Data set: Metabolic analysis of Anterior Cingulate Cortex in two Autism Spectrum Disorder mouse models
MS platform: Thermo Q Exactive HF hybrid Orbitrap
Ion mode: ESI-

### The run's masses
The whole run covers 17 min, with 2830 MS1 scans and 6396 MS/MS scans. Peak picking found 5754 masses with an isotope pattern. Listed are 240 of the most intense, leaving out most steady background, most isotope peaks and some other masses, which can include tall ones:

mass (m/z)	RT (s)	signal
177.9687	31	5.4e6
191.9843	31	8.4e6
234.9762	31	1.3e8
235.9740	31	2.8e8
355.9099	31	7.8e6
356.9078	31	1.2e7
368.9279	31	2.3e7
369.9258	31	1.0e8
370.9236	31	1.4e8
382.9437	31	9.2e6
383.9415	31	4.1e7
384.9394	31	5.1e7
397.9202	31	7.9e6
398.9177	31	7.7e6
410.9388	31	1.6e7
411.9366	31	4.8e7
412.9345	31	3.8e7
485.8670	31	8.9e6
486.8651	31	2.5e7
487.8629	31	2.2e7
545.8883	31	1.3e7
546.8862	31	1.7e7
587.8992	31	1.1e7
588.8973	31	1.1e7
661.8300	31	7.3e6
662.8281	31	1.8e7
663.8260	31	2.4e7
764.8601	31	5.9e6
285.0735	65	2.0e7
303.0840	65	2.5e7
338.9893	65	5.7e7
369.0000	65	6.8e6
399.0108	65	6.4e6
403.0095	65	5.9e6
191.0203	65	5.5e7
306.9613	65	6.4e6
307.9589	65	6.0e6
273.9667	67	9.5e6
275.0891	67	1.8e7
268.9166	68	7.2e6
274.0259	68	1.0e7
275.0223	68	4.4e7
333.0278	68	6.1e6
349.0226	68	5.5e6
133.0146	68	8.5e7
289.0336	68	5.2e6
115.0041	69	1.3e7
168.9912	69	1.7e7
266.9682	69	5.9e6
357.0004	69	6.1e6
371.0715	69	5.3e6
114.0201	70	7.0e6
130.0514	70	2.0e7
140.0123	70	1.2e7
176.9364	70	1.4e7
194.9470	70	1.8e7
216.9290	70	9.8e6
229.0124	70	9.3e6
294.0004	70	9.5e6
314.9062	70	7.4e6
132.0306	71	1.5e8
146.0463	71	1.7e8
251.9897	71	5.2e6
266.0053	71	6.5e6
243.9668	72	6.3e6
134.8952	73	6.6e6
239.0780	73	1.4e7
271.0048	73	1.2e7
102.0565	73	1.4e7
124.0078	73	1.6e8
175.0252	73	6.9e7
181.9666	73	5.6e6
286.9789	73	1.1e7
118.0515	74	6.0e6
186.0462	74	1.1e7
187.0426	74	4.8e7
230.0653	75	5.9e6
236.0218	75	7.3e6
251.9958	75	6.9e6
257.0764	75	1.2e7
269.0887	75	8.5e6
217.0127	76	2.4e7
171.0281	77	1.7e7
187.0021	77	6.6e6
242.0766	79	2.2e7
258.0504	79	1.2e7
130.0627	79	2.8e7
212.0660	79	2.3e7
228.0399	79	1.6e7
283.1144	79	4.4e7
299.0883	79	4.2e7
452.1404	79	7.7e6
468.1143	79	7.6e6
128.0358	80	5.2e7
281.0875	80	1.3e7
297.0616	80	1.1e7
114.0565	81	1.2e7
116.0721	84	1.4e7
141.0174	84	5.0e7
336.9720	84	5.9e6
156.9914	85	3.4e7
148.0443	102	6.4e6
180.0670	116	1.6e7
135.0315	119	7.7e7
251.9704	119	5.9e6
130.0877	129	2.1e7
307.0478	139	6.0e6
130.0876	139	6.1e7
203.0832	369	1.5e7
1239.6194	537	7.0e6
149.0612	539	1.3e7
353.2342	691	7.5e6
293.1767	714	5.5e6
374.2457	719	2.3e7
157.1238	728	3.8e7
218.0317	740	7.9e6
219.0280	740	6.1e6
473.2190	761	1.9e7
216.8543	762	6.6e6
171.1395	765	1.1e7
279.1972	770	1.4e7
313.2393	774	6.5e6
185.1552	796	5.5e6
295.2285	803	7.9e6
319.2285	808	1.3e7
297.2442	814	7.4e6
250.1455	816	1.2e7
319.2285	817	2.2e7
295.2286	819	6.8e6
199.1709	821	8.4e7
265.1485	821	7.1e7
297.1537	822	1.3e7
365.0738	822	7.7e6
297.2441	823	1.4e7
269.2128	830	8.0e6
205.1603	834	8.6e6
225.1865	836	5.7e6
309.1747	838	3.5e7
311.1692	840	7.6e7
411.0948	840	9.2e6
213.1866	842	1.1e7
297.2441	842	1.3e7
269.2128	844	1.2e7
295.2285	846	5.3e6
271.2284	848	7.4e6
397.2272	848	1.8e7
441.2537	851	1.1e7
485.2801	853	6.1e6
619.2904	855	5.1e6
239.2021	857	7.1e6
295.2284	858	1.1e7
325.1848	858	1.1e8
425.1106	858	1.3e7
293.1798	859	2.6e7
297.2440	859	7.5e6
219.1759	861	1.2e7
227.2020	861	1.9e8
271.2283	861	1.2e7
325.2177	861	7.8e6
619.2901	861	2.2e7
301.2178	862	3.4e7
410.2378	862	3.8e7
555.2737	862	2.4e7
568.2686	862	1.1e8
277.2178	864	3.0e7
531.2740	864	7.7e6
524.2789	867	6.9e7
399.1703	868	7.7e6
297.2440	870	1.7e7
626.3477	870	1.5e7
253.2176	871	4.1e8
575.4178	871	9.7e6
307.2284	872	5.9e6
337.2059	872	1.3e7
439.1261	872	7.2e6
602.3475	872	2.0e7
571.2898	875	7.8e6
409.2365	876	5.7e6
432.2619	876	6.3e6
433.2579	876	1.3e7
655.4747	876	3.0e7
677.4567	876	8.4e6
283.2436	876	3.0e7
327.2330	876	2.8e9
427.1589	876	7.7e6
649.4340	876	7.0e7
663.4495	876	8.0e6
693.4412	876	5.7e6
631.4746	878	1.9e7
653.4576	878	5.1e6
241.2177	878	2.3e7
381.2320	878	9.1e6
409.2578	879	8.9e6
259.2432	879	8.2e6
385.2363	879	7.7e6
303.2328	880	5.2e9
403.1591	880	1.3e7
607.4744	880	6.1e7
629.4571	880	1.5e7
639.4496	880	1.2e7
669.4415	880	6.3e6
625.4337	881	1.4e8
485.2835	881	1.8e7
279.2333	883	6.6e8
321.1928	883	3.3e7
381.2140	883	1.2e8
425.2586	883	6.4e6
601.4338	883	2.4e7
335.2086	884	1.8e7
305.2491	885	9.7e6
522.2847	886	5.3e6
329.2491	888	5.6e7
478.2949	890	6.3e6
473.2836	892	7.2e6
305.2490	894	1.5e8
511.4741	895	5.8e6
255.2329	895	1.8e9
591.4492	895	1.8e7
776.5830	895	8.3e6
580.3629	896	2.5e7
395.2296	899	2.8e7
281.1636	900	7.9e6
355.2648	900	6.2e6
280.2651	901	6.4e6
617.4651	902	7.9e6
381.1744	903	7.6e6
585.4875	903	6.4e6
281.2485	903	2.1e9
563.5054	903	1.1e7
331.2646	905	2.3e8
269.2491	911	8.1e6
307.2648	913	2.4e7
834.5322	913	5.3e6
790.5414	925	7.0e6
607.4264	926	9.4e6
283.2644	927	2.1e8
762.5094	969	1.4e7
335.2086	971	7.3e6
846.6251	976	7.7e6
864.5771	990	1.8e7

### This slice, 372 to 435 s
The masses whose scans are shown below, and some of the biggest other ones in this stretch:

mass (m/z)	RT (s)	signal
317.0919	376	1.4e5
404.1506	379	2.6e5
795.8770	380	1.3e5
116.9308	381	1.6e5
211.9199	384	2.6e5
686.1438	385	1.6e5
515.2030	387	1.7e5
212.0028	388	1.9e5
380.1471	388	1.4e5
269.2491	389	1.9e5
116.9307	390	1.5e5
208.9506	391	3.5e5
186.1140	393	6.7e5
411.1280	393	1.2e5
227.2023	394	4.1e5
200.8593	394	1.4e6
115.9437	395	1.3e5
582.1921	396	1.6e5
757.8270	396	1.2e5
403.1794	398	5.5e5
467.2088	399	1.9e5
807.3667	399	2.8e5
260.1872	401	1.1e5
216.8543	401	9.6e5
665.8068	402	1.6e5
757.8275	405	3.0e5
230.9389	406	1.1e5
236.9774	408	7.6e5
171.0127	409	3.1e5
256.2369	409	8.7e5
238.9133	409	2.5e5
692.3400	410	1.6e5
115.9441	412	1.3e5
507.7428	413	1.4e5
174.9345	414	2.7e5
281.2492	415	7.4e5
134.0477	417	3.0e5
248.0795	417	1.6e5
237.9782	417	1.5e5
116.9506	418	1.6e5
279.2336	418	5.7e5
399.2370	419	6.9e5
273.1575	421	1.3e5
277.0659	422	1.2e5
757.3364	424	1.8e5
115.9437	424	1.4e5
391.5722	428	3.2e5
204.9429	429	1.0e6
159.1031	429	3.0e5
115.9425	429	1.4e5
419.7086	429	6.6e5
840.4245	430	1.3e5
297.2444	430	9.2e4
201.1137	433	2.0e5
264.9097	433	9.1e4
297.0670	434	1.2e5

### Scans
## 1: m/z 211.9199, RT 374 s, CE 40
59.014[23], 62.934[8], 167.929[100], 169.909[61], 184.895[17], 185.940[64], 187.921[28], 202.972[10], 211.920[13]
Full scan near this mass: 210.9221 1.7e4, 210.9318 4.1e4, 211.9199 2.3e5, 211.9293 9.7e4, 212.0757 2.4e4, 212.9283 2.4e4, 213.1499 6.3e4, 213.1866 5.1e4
Reads as inorganic or metal-containing ion. Confidence 0.80.

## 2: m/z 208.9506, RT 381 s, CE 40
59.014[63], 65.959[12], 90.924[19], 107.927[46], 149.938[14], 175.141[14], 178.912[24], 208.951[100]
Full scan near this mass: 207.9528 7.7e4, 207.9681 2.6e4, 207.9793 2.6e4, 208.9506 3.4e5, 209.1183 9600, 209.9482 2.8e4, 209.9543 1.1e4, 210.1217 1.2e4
Reads as inorganic or metal-containing ion. Confidence 0.80.

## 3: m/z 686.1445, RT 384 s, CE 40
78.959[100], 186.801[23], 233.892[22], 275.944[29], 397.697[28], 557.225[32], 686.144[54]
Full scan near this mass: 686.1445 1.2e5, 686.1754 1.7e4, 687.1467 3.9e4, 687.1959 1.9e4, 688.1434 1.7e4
Reads as inorganic or metal-containing ion. Confidence 0.65.

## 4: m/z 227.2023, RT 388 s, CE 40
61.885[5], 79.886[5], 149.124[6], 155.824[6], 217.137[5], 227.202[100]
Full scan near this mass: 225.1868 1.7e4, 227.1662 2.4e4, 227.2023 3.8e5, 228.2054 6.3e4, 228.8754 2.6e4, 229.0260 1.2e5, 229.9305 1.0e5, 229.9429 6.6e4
Best ion formula, uncertain: C14H27O2-.

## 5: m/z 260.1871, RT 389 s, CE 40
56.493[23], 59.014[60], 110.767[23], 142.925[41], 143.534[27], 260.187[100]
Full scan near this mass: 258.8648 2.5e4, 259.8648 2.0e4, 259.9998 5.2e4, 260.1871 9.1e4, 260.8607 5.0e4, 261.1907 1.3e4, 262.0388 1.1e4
The ion is C13H26NO4-. A better scan would help confirm this. The spectrum may be mixed.

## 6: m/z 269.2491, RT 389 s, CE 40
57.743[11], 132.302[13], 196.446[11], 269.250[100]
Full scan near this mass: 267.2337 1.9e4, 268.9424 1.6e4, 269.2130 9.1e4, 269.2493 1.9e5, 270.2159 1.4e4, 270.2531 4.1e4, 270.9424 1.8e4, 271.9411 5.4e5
Best ion formula, uncertain: C17H33O2-. A better scan would help confirm this.

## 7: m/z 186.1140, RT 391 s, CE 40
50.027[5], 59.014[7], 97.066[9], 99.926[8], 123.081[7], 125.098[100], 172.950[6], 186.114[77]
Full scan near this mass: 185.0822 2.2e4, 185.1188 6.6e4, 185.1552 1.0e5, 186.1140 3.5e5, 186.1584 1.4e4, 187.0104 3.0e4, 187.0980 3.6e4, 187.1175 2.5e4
Tentatively 9-amino-9-oxononanoic acid, NC(=O)CCCCCCCC(=O)O (C9H17NO3, [M-H]-). Confidence 0.59.
Peaks:
  59.014 C2H3O2- loss of C7H13NO
  97.066 C6H9O- loss of C3H7NO2
  123.081 C8H11O- loss of CH5NO2
  125.098 C8H13O- loss of CH3NO2
  186.114 C9H16NO3- (precursor)
Structure candidates for C9H17NO3 [M-H]-, most likely first:
  9-amino-9-oxononanoic acid, NC(=O)CCCCCCCC(=O)O: 59%
  8-amino-2-methyl-8-oxooctanoic acid, CC(CCCCCC(N)=O)C(=O)O: 4%
  something else: 37%

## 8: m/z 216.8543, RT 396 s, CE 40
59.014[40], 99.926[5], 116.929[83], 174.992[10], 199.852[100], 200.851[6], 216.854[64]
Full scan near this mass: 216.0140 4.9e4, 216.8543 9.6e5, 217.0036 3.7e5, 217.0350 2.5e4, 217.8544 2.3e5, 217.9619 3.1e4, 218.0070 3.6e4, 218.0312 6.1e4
Reads as inorganic or metal-containing ion. Confidence 0.80.

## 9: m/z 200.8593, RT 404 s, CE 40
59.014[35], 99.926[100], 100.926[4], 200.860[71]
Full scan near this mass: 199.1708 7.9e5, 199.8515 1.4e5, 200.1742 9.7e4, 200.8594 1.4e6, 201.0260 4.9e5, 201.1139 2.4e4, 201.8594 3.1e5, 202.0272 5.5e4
Reads as inorganic or metal-containing ion. A better scan would help confirm this. Confidence 0.78.

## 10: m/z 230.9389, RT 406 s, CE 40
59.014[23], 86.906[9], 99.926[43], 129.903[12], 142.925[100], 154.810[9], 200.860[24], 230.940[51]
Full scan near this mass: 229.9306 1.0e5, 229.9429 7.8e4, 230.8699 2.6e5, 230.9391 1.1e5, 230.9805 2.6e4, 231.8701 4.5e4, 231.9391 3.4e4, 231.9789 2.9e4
Reads as inorganic or metal-containing ion. Confidence 0.80. The spectrum may be mixed.

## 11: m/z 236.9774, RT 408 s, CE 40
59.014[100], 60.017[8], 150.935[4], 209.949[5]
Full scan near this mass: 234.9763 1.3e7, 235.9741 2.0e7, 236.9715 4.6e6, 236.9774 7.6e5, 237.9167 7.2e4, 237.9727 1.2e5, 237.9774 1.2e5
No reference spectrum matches. Tentative formulas, best first: C7H10BrO4-, score 0.13. The spectrum may be mixed.

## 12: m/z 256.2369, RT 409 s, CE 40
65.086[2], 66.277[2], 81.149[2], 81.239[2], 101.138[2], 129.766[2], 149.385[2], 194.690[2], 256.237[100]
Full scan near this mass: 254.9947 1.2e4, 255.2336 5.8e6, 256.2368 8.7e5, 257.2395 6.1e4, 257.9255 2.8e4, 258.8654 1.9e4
The ion is C16H31O2-. What was isolated is the M+1 isotope of that ion.

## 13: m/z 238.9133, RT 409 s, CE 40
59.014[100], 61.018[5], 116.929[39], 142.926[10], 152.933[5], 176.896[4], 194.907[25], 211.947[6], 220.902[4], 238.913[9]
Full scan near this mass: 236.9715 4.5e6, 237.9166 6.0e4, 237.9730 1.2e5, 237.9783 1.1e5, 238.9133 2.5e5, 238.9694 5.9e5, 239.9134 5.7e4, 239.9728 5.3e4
Reads as inorganic or metal-containing ion. Confidence 0.80. The spectrum may be mixed.

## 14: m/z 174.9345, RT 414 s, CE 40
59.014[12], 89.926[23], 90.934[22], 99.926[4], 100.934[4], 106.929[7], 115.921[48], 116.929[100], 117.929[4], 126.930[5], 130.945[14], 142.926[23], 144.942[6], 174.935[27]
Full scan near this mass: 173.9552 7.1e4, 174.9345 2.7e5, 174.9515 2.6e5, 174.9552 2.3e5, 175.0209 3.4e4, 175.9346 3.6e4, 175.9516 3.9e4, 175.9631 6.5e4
Reads as inorganic or metal-containing ion. Confidence 0.80. The spectrum may be mixed.

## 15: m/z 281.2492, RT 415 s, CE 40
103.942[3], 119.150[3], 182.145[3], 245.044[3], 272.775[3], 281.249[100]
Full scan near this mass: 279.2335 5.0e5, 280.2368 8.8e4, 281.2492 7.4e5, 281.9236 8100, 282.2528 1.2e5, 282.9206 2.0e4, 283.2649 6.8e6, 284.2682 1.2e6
The ion is C18H33O2-.

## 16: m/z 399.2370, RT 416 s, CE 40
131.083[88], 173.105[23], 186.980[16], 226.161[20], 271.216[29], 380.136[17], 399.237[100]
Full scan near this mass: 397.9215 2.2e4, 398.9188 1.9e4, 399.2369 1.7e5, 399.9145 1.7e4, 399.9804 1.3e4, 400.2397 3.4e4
C17H31N6O5-; most likely C17H32N6O5 as [M-H]-. No structure assigned. Confidence 0.93.
Peaks:
  131.083 C5H11N2O2-
  173.105 C6H13N4O2-
  399.237 C17H31N6O5- (precursor)

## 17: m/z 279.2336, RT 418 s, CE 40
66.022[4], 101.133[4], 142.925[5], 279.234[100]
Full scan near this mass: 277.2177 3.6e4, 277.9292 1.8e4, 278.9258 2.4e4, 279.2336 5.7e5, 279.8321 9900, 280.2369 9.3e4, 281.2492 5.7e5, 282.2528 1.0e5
Best ion formula, uncertain: C18H31O2-.

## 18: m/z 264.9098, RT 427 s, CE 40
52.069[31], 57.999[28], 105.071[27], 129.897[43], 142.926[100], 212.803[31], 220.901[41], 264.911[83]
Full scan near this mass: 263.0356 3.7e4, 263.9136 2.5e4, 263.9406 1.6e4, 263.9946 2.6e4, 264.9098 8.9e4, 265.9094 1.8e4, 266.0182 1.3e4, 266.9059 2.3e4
Reads as inorganic or metal-containing ion. Confidence 0.65.

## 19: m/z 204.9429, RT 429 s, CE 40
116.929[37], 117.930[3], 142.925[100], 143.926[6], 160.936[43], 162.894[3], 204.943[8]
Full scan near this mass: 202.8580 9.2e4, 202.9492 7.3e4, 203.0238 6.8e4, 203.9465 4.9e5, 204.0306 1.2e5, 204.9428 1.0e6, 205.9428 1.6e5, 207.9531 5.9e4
Reads as inorganic or metal-containing ion. Confidence 0.80.

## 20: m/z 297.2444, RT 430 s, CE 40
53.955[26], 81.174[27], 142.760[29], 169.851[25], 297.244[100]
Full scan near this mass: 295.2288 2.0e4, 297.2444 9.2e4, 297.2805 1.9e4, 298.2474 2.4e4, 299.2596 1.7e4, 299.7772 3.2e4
Best ion formula, uncertain: C18H33O3-. A better scan would help confirm this. Some main peaks are unassigned, so the spectrum may be mixed.

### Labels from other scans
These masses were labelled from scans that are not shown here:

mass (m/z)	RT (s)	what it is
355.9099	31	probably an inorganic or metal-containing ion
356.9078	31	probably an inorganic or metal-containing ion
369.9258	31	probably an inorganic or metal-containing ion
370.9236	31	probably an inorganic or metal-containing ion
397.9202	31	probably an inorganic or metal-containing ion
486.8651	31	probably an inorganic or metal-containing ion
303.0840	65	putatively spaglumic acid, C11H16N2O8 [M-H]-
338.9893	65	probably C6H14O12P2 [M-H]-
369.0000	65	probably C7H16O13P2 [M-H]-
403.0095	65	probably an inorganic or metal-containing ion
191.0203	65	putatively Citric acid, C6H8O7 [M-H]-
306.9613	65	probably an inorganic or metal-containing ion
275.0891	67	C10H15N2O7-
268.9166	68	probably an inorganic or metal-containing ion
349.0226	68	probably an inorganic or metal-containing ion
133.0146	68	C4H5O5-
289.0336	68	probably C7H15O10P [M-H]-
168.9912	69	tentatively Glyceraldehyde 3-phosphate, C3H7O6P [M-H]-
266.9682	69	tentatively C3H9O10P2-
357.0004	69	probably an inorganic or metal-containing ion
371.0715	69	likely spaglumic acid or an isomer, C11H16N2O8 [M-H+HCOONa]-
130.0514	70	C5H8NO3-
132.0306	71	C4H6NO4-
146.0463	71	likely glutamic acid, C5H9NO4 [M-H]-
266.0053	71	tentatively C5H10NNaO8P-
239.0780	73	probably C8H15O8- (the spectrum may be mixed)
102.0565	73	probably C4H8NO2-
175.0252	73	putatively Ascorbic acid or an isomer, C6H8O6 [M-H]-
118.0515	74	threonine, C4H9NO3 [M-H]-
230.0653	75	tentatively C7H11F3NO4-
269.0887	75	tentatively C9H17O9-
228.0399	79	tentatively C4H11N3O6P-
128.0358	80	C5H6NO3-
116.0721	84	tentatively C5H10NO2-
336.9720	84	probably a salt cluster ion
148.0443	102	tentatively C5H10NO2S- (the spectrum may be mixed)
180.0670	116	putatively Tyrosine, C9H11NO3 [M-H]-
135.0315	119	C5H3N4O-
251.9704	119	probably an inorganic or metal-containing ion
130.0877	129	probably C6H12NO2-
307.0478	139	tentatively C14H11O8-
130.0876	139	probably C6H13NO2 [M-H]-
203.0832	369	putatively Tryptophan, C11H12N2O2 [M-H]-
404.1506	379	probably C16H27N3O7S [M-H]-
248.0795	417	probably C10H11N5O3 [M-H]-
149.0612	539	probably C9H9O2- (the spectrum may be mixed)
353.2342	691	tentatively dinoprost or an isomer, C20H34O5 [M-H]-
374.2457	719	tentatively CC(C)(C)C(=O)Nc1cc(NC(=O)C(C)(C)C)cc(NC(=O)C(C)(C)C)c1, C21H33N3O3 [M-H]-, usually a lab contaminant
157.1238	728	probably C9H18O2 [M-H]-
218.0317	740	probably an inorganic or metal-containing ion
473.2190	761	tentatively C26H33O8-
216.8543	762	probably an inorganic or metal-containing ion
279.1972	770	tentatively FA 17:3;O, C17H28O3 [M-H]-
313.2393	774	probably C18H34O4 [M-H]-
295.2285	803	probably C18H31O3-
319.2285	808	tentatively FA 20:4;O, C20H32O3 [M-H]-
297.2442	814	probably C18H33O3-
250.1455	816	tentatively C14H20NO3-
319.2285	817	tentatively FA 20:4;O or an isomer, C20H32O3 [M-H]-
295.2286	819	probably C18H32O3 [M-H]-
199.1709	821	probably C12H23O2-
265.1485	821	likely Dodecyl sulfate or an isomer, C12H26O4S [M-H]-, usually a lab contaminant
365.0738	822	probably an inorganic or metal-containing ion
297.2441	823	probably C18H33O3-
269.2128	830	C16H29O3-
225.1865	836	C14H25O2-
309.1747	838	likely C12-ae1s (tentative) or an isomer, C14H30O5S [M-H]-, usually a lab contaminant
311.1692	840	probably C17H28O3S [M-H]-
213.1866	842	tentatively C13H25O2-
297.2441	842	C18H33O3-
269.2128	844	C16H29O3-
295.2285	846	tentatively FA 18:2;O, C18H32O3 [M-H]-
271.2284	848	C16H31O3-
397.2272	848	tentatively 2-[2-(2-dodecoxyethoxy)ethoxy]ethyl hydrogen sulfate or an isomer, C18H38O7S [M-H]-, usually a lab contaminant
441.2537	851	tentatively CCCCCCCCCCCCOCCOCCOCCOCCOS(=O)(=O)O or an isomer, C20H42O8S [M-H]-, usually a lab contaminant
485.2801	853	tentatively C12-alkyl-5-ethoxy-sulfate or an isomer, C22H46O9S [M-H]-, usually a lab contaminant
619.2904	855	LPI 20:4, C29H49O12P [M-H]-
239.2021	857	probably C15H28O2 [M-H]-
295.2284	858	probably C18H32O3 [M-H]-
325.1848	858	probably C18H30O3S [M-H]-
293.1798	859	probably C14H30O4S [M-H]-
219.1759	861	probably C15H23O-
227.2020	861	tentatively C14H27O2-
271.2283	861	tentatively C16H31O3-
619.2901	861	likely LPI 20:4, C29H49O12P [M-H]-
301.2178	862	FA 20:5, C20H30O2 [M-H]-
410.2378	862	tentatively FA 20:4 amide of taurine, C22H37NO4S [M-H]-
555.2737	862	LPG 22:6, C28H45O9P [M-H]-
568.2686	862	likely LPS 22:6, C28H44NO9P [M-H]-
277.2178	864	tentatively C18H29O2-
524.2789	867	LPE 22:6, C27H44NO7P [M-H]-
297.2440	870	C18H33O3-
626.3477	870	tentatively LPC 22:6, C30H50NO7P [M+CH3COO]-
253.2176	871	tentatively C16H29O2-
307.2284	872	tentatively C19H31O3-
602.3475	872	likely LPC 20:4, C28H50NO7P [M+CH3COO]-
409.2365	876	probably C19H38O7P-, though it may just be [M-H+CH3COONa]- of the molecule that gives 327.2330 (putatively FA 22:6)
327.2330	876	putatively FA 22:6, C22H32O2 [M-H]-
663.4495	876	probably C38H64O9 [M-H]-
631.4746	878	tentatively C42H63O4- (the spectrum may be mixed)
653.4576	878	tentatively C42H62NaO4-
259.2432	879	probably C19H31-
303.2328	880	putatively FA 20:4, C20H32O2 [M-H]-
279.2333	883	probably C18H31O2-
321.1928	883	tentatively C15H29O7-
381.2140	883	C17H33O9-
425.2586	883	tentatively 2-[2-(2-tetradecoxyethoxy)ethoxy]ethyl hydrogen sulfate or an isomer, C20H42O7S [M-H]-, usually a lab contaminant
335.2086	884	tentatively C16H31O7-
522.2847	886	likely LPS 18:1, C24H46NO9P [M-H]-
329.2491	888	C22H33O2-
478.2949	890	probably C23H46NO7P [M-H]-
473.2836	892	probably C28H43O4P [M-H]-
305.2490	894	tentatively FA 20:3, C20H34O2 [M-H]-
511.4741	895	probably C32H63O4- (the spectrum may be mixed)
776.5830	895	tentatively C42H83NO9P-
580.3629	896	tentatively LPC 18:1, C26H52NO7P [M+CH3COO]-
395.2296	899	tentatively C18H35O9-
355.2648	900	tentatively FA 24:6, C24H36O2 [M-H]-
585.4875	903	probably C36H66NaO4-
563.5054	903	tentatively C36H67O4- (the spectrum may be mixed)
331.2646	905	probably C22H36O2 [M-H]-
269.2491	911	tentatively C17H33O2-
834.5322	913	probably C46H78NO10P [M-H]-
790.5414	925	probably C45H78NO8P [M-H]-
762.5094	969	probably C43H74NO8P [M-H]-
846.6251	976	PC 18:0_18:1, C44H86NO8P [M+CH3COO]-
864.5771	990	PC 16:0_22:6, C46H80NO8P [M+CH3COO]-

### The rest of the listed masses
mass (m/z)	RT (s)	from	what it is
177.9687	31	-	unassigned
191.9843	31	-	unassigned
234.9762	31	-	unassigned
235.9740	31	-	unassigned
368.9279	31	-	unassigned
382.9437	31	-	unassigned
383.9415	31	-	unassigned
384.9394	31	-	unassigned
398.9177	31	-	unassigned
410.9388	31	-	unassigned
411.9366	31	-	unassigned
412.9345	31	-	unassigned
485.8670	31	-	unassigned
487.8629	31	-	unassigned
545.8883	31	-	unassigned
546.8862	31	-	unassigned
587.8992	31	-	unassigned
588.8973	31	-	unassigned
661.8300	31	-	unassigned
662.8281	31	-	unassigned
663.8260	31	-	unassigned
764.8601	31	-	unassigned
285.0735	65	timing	probably [M-H-H2O]- of the molecule that gives 303.0840 (putatively spaglumic acid)
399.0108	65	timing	probably [M+CH3COO]- of the molecule that gives 338.9893 (C6H14O12P2)
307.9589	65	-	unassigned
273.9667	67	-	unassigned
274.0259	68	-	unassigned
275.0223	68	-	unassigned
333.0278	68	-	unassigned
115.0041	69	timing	probably [M-H-H2O]- of the molecule that gives 133.0146 (C4H6O5)
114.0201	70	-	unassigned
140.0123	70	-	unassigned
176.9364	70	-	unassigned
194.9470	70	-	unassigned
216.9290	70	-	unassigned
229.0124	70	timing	probably [M+CH3COO]- of the molecule that gives 168.9912 (tentatively Glyceraldehyde 3-phosphate)
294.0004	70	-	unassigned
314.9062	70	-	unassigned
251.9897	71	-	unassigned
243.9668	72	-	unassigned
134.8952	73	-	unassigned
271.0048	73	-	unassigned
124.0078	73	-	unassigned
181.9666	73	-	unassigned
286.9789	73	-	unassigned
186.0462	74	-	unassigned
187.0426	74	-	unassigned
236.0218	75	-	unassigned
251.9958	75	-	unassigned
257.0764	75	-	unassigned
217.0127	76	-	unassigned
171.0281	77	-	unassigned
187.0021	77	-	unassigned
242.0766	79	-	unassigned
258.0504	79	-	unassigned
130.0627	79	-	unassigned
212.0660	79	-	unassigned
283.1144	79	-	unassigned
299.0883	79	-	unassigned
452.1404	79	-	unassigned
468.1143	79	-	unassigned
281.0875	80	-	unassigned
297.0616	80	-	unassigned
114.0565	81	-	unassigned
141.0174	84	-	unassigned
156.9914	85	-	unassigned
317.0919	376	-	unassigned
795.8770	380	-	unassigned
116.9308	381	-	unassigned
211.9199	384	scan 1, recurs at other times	probably an inorganic or metal-containing ion (perhaps background, or a peak's tail)
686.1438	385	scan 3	probably an inorganic or metal-containing ion
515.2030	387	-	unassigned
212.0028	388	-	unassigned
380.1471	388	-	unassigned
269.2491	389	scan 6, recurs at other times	tentatively C17H33O2- (perhaps background, or a peak's tail)
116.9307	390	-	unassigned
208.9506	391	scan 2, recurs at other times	probably an inorganic or metal-containing ion (perhaps background, or a peak's tail)
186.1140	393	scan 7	tentatively 9-amino-9-oxononanoic acid, C9H17NO3 [M-H]-
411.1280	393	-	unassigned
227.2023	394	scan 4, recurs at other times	tentatively C14H27O2- (perhaps background, or a peak's tail)
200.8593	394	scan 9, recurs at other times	probably an inorganic or metal-containing ion (perhaps background, or a peak's tail)
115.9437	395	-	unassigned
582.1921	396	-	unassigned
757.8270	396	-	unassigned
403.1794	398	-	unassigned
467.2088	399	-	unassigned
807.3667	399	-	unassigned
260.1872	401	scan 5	probably C13H26NO4- (the spectrum may be mixed)
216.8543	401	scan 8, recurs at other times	probably an inorganic or metal-containing ion (perhaps background, or a peak's tail)
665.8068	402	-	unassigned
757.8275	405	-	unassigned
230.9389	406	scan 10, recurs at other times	probably an inorganic or metal-containing ion (perhaps background, or a peak's tail)
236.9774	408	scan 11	unassigned
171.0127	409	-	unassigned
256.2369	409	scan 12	perhaps an isotope peak of C16H31O2-
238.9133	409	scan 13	probably an inorganic or metal-containing ion
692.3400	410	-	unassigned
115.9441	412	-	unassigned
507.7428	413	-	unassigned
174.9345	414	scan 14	probably an inorganic or metal-containing ion
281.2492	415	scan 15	probably C18H33O2-
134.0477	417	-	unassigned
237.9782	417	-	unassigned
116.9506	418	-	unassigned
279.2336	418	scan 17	tentatively C18H31O2-
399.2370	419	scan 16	probably C17H32N6O5 [M-H]-
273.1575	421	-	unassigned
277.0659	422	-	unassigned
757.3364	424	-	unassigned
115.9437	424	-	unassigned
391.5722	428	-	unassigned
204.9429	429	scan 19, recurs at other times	probably an inorganic or metal-containing ion (perhaps background, or a peak's tail)
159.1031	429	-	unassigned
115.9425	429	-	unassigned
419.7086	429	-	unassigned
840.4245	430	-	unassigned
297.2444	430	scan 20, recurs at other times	tentatively C18H33O3- (the spectrum may be mixed) (perhaps background, or a peak's tail)
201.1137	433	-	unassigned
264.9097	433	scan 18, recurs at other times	probably an inorganic or metal-containing ion (perhaps background, or a peak's tail)
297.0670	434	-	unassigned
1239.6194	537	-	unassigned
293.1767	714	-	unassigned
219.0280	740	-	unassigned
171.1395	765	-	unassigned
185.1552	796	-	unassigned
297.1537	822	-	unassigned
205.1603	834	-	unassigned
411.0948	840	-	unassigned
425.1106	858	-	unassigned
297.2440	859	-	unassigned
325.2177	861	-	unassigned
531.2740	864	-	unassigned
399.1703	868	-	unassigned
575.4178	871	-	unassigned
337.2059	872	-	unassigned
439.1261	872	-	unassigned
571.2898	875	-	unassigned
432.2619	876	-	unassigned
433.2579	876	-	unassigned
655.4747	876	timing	probably [2M-H]- of the molecule that gives 327.2330 (putatively FA 22:6)
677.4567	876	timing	probably [2M+Na-2H]- of the molecule that gives 327.2330 (putatively FA 22:6)
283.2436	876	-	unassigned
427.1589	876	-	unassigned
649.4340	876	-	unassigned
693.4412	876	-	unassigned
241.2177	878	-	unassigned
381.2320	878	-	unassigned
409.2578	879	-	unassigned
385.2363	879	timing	probably [M-H+CH3COONa]- of the molecule that gives 303.2328 (putatively FA 20:4)
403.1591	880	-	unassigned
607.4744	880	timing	probably [2M-H]- of the molecule that gives 303.2328 (putatively FA 20:4)
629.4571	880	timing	probably [2M+Na-2H]- of the molecule that gives 303.2328 (putatively FA 20:4)
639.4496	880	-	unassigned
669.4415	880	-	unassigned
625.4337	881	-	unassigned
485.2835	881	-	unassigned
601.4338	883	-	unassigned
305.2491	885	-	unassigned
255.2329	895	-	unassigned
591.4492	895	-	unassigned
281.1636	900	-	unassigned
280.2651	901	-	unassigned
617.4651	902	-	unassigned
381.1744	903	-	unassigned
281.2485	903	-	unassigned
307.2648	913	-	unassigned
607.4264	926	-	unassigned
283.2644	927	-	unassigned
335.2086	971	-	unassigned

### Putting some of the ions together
- At 65 s, 2 masses probably come from one molecule, putatively spaglumic acid (C11H16N2O8): 303.0840 [M-H]- and 285.0735 [M-H-H2O]-.
- At 65 s, 2 masses probably come from one molecule, C6H14O12P2: 338.9893 [M-H]- and 399.0108 [M+CH3COO]-.
- At 68 s, 2 masses probably come from one molecule, C4H6O5: 133.0146 [M-H]- and 115.0041 [M-H-H2O]-.
- At 69 s, 2 masses probably come from one molecule, tentatively Glyceraldehyde 3-phosphate (C3H7O6P): 168.9912 [M-H]- and 229.0124 [M+CH3COO]-.
- At 876 s, 3 masses probably come from one molecule, putatively FA 22:6 (C22H32O2): 327.2330 [M-H]-, 655.4747 [2M-H]- and 677.4567 [2M+Na-2H]-.
- At 880 s, 4 masses probably come from one molecule, putatively FA 20:4 (C20H32O2): 303.2328 [M-H]-, 385.2363 [M-H+CH3COONa]-, 607.4744 [2M-H]- and 629.4571 [2M+Na-2H]-.